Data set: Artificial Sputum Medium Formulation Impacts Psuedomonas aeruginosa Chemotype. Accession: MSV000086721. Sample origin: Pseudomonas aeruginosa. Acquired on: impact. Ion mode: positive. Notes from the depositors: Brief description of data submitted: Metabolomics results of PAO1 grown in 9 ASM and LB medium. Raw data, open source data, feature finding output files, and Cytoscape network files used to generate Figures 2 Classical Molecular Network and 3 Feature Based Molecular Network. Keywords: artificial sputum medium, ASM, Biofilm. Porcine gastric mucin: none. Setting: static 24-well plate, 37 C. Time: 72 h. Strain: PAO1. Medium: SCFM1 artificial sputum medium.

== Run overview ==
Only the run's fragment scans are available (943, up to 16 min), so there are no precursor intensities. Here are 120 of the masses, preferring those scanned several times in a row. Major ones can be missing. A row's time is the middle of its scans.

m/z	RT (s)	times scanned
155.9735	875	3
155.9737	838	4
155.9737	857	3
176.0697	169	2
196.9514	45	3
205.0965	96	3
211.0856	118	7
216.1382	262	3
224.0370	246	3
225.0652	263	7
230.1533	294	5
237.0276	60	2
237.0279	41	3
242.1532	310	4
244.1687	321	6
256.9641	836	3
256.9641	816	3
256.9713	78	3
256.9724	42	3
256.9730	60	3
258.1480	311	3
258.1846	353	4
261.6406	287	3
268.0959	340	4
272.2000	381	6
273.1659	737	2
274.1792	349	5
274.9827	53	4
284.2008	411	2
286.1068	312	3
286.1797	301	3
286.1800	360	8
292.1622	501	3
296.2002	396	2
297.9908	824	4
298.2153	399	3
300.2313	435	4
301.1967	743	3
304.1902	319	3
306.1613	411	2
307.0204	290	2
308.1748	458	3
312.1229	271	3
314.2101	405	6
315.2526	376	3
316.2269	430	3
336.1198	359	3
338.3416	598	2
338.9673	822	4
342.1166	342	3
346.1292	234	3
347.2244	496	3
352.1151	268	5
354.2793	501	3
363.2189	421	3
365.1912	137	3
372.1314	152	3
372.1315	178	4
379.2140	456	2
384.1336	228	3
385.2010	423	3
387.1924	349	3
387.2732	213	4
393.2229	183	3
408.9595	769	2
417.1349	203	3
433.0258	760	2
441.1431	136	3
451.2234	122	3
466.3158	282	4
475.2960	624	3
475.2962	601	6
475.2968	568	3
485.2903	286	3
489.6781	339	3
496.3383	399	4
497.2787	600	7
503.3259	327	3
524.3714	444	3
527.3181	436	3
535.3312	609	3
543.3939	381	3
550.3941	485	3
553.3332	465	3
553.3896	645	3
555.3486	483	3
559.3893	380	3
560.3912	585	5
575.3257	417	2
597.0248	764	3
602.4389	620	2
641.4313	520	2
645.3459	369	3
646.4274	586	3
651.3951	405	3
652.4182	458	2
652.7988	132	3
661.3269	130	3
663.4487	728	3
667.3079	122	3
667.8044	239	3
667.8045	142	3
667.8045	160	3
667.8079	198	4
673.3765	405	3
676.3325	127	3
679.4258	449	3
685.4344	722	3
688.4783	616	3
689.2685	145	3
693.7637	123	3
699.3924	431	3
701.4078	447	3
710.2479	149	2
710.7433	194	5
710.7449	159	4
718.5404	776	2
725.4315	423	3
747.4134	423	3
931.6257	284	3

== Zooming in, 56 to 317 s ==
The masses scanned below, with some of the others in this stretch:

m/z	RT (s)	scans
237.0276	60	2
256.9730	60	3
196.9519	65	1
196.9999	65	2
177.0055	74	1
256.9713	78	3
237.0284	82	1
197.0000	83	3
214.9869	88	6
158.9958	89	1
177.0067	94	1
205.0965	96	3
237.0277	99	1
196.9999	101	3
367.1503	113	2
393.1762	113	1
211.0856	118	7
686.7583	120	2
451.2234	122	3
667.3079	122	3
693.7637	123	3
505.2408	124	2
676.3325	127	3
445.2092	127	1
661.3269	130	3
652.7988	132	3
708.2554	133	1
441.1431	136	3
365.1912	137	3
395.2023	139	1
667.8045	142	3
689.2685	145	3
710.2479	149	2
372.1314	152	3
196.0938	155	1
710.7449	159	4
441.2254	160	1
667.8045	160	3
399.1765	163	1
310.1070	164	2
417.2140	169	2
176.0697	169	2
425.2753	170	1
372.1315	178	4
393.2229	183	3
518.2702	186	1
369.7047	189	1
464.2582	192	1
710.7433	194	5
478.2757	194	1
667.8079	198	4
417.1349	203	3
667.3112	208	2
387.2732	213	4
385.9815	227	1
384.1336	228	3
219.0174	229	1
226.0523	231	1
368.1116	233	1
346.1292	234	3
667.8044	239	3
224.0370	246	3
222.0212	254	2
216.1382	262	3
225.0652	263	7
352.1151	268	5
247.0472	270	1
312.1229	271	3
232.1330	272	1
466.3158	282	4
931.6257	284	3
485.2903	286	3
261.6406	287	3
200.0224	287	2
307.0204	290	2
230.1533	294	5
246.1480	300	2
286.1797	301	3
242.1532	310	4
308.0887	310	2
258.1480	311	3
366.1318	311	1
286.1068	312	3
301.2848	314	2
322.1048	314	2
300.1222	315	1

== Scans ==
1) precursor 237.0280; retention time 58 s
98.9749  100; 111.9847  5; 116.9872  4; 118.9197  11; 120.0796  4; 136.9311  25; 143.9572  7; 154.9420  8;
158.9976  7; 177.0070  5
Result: Reads as inorganic or metal-containing ion. (p = 0.80)

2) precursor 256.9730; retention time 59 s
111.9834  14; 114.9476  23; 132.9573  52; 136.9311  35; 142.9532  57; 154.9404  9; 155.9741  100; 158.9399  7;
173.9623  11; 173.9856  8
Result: Reads as inorganic or metal-containing ion. (p = 0.80)

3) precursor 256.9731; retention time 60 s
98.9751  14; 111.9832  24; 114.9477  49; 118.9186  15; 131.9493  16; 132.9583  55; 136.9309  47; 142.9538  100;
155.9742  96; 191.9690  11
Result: Reads as inorganic or metal-containing ion. (p = 0.80)

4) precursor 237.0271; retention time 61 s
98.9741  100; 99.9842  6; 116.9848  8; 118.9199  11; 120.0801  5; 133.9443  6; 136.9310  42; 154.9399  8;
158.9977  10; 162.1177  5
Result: Reads as inorganic or metal-containing ion. (p = 0.80)

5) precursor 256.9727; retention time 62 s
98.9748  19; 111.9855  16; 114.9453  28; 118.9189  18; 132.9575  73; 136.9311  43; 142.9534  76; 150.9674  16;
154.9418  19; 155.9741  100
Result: Reads as inorganic or metal-containing ion. (p = 0.80)

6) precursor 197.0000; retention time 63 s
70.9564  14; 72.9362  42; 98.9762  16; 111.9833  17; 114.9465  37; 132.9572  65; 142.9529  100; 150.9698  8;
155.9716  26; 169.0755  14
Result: Reads as inorganic or metal-containing ion. (p = 0.80)

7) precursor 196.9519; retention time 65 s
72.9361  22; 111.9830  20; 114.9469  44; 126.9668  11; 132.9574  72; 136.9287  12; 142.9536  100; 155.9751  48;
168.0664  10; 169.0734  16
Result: Reads as inorganic or metal-containing ion. (p = 0.80)

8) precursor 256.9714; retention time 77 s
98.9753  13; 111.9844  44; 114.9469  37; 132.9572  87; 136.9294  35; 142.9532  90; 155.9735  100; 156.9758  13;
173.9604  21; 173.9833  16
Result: Reads as inorganic or metal-containing ion. (p = 0.80)

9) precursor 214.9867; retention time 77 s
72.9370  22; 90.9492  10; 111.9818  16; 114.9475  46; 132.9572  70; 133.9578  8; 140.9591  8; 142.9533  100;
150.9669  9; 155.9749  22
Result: Reads as inorganic or metal-containing ion. (p = 0.80)

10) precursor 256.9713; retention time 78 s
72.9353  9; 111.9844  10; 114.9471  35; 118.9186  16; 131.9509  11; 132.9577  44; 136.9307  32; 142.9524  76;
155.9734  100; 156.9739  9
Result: Reads as inorganic or metal-containing ion. (p = 0.80)

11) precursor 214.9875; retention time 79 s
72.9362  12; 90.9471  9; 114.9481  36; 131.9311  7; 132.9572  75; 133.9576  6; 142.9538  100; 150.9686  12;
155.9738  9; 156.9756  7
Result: Reads as inorganic or metal-containing ion. (p = 0.80)

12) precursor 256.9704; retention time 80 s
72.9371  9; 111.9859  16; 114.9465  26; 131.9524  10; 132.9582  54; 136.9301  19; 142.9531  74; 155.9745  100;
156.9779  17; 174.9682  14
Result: Reads as inorganic or metal-containing ion. (p = 0.80)

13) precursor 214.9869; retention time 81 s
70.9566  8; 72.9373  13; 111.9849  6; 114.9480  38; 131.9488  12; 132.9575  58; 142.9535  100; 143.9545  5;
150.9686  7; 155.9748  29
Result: Reads as inorganic or metal-containing ion. (p = 0.80)

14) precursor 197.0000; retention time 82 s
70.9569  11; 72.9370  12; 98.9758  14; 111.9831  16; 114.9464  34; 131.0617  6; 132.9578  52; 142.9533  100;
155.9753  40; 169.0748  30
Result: Reads as inorganic or metal-containing ion. (p = 0.80)

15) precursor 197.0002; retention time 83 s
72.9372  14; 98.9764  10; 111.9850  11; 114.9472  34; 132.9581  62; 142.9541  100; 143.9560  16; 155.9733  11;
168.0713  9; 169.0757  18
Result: Reads as inorganic or metal-containing ion. (p = 0.80)

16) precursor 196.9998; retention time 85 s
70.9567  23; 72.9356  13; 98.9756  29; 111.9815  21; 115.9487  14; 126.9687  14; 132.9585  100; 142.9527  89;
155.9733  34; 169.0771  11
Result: Reads as inorganic or metal-containing ion. (p = 0.80)

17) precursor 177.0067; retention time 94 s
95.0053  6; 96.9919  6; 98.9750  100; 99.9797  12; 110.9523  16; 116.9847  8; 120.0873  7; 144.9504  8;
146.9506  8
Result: Reads as inorganic or metal-containing ion. A better scan would help confirm this. (p = 0.74)

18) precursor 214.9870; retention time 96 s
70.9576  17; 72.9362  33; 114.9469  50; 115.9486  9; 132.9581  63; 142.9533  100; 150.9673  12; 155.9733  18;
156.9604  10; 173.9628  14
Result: Reads as inorganic or metal-containing ion. (p = 0.80)

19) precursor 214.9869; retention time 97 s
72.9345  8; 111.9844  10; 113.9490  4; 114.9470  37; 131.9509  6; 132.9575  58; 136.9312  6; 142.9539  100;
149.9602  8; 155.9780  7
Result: Reads as inorganic or metal-containing ion. (p = 0.80)

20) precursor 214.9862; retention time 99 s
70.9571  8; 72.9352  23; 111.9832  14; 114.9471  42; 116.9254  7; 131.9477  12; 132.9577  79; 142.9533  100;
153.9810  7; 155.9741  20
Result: Reads as inorganic or metal-containing ion. (p = 0.80)

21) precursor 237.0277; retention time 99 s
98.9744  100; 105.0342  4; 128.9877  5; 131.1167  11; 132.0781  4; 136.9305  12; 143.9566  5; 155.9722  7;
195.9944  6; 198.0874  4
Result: Reads as inorganic or metal-containing ion. (p = 0.80)

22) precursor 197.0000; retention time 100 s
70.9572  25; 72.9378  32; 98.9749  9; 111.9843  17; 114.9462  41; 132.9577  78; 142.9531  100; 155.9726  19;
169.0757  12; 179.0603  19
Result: Reads as inorganic or metal-containing ion. (p = 0.80)

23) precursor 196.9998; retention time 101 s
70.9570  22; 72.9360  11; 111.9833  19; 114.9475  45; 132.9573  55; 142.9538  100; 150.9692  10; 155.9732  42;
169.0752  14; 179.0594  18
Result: Reads as inorganic or metal-containing ion. (p = 0.80)

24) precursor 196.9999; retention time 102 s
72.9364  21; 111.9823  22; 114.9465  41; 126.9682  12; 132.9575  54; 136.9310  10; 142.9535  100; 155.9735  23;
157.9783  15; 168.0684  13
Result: Reads as inorganic or metal-containing ion. (p = 0.80)

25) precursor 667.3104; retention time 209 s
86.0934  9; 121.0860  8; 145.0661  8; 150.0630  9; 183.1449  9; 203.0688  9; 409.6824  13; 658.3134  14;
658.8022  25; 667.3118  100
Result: Not annotated.

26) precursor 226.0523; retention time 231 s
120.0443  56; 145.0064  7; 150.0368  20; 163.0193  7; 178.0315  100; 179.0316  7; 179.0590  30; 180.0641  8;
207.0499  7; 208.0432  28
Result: C10H12NO3S+; most likely C10H11NO3S as [M+H]+. No structure assigned. A better scan would help confirm this. (p = 0.76).
Assigned peaks: 120.0443 C7H6NO+; 150.0368 C8H8NS+; 163.0193 C9H7OS+; 178.0315 C9H8NOS+; 208.0432 C10H10NO2S+

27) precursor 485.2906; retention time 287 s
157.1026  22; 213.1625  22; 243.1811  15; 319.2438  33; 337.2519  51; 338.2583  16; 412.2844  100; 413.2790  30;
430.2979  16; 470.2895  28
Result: Unassigned.

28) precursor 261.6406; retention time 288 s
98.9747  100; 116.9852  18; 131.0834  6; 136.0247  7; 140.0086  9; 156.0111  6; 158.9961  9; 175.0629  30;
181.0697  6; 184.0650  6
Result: Reads as inorganic or metal-containing ion. A better scan would help confirm this. (p = 0.78)

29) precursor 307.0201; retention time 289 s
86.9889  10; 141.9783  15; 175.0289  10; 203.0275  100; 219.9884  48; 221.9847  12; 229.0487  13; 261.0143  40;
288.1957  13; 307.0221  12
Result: [M+H]+ of C13H10N2O3S2; best candidate, uncertain: O=C(O)C1CSC(c2csc(-c3ccccc3O)n2)=N1. (p = 0.68).
Assigned peaks: 86.9889 C3H3OS+; 141.9783 C5H4NS2+; 203.0275 C10H7N2OS+; 219.9884 C10H6NOS2+; 261.0143 C12H9N2OS2+; 307.0221 C13H11N2O3S2+ (precursor)
Candidates for C13H10N2O3S2 [M+H]+, with the chance of each: O=C(O)C1CSC(c2csc(-c3ccccc3O)n2)=N1 (0.68); not listed (0.32)

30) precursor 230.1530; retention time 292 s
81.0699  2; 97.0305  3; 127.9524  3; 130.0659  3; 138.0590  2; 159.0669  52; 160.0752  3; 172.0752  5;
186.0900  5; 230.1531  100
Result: C15H20NO+; most likely C15H19NO as [M+H]+. No structure assigned. A better scan would help confirm this. (p = 0.90).
Assigned peaks: 81.0699 C6H9+; 130.0659 C9H8N+; 160.0752 C10H10NO+; 172.0752 C11H10NO+; 186.0900 C12H12NO+; 230.1531 C15H20NO+ (precursor)

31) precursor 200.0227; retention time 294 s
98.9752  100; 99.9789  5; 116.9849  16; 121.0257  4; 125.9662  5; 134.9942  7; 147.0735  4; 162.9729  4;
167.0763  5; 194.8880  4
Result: Reads as inorganic or metal-containing ion. (p = 0.80)

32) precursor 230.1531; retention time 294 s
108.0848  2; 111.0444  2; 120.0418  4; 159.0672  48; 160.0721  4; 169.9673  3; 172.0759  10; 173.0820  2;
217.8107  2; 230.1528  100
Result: C15H20NO+; most likely C15H19NO as [M+H]+. No structure assigned. A better scan would help confirm this. (p = 0.83).
Assigned peaks: 172.0759 C11H10NO+; 230.1528 C15H20NO+ (precursor)
Candidates for C15H19NO [M+H]+, with the chance of each: 2-hexyl-1H-quinolin-4-one, CCCCCCc1cc(=O)c2ccccc2[nH]1 (in silico) (0.09); CC(C)CCCc1cc(=O)c2ccccc2[nH]1 (in silico) (0.04); not listed (0.87)

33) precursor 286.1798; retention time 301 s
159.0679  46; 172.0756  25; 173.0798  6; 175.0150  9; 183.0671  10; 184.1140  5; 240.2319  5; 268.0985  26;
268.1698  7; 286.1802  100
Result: C18H24NO2+; most likely C18H23NO2 as [M+H]+. No structure assigned. (p = 0.87).
Assigned peaks: 172.0756 C11H10NO+; 268.1698 C18H22NO+; 286.1802 C18H24NO2+ (precursor)

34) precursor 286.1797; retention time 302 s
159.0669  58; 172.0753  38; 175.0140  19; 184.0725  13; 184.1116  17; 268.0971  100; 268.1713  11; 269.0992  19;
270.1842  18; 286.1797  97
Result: C18H24NO2+; most likely C18H23NO2 as [M+H]+. No structure assigned.

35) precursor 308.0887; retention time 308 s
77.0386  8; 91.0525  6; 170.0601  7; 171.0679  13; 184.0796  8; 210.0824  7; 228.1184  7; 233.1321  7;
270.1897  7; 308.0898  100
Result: Tentative composition C16H15NNaO4+. A better scan would help confirm this.

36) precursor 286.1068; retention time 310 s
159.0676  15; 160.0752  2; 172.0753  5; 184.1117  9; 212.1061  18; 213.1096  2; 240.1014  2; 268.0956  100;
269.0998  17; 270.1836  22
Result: Likely Coumarin 343, O=C(O)c1cc2cc3c4c(c2oc1=O)CCCN4CCC3 (C16H15NO4, [M+H]+). (p = 0.73).
Assigned peaks: 172.0753 C11H10NO+; 184.1117 C13H14N+; 212.1061 C14H14NO+; 268.0956 C16H14NO3+
Candidates for C16H15NO4 [M+H]+, with the chance of each: Coumarin 343, O=C(O)c1cc2cc3c4c(c2oc1=O)CCCN4CCC3 (0.73); not listed (0.27)

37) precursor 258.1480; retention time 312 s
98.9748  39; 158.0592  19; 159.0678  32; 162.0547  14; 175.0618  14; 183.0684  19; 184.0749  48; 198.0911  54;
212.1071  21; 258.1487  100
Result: Neutral losses: C2H6O to 212.1071.

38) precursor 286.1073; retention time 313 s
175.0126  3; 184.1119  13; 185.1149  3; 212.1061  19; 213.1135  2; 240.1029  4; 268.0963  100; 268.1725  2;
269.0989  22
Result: Likely Coumarin 343, O=C(O)c1cc2cc3c4c(c2oc1=O)CCCN4CCC3 (C16H15NO4, [M+H]+). (p = 0.82). Likely class: Coumarins and derivatives.
Assigned peaks: 184.1119 C13H14N+; 212.1061 C14H14NO+; 240.1029 C15H14NO2+; 268.0963 C16H14NO3+
Candidates for C16H15NO4 [M+H]+, with the chance of each: Coumarin 343, O=C(O)c1cc2cc3c4c(c2oc1=O)CCCN4CCC3 (0.82); not listed (0.18)

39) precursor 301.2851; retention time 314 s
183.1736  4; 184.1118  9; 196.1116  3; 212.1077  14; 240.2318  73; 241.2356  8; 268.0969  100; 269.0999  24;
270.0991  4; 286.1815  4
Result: Tentative composition C17H37N2O2+. Some main peaks are unassigned, so the spectrum may be mixed.

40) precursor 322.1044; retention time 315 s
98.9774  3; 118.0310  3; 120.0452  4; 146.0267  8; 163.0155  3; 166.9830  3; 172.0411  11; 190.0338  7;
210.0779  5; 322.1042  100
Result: The ion is C17H17NNaO4+. Another ion of the same compound would help confirm this.

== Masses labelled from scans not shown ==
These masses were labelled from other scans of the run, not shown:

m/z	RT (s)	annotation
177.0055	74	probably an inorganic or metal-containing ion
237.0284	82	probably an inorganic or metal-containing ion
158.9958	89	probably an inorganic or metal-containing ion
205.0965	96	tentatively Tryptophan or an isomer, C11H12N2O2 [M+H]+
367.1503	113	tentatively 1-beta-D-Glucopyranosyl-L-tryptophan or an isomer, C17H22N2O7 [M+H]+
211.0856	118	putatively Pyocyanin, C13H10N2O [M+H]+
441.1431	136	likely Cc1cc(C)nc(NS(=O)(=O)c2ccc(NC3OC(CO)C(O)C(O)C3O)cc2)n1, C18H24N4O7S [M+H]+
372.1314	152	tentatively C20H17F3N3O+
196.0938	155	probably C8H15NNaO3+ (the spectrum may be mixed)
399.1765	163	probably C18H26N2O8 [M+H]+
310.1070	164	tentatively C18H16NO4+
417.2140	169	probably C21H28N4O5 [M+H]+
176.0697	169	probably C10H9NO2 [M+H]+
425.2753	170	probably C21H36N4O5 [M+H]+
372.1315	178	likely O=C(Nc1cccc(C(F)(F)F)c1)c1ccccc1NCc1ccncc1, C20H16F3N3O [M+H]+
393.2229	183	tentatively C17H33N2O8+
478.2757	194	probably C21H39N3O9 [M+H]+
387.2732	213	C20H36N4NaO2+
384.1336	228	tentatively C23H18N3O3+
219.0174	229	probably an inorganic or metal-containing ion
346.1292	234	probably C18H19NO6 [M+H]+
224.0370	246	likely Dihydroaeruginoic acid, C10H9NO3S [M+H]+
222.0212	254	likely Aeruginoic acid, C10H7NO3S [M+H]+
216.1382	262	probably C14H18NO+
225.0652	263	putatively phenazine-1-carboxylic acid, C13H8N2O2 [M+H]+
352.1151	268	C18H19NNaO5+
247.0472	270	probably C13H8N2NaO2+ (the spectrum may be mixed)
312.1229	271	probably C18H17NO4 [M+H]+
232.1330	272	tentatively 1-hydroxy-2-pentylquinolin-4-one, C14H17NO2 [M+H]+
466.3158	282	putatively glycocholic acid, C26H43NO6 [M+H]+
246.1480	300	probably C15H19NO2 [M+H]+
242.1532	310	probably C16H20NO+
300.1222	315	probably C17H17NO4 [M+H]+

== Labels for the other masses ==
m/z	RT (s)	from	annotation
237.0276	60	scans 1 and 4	probably an inorganic or metal-containing ion
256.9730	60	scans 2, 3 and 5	probably an inorganic or metal-containing ion
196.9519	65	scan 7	probably an inorganic or metal-containing ion
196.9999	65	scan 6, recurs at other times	probably an inorganic or metal-containing ion (perhaps background, or a peak's tail)
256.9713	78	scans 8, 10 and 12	probably an inorganic or metal-containing ion
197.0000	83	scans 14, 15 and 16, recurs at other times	probably an inorganic or metal-containing ion (perhaps background, or a peak's tail)
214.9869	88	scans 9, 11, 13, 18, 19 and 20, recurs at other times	probably an inorganic or metal-containing ion (perhaps background, or a peak's tail)
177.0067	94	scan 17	probably an inorganic or metal-containing ion
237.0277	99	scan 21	probably an inorganic or metal-containing ion
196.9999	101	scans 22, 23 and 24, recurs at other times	probably an inorganic or metal-containing ion (perhaps background, or a peak's tail)
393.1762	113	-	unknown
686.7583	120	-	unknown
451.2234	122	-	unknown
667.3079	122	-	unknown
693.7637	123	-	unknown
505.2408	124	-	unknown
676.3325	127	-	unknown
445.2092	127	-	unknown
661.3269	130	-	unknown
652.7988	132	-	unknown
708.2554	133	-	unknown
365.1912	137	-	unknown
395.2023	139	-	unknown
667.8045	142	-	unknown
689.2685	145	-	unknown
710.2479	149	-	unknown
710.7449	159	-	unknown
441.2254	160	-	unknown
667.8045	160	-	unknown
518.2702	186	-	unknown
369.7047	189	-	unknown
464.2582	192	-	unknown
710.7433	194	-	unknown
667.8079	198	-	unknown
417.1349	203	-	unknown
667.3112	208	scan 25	unknown
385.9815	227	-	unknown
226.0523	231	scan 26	probably C10H11NO3S [M+H]+
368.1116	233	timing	probably [M+Na]+ of the molecule that gives 346.1292 (C18H19NO6)
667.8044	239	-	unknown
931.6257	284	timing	probably [2M+H]+ of the molecule that gives 466.3158 (putatively glycocholic acid)
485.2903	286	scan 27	unknown
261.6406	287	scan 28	probably an inorganic or metal-containing ion
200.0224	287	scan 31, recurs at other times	probably an inorganic or metal-containing ion (perhaps background, or a peak's tail)
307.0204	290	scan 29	tentatively O=C(O)C1CSC(c2csc(-c3ccccc3O)n2)=N1, C13H10N2O3S2 [M+H]+
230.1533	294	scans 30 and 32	probably C15H19NO [M+H]+
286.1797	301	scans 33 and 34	probably C18H23NO2 [M+H]+
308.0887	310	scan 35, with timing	probably [M+Na]+ of the molecule that gives 286.1068 (likely Coumarin 343), usually a lab contaminant
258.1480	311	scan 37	unknown
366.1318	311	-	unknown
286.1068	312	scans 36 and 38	likely Coumarin 343, C16H15NO4 [M+H]+, usually a lab contaminant
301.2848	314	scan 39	tentatively C17H37N2O2+ (the spectrum may be mixed)
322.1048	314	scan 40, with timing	probably [M+Na]+ of the molecule that gives 300.1222 (C17H17NO4)

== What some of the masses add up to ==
- At 234 s, 2 masses probably come from one molecule, C18H19NO6: 346.1292 [M+H]+ and 368.1116 [M+Na]+.
- At 282 s, 2 masses probably come from one molecule, putatively glycocholic acid (C26H43NO6): 466.3158 [M+H]+ and 931.6257 [2M+H]+.
- At 312 s, 2 masses probably come from one molecule, likely Coumarin 343 (C16H15NO4), usually a lab contaminant: 286.1068 [M+H]+ and 308.0887 [M+Na]+.
- At 315 s, 2 masses probably come from one molecule, C17H17NO4: 300.1222 [M+H]+ and 322.1048 [M+Na]+.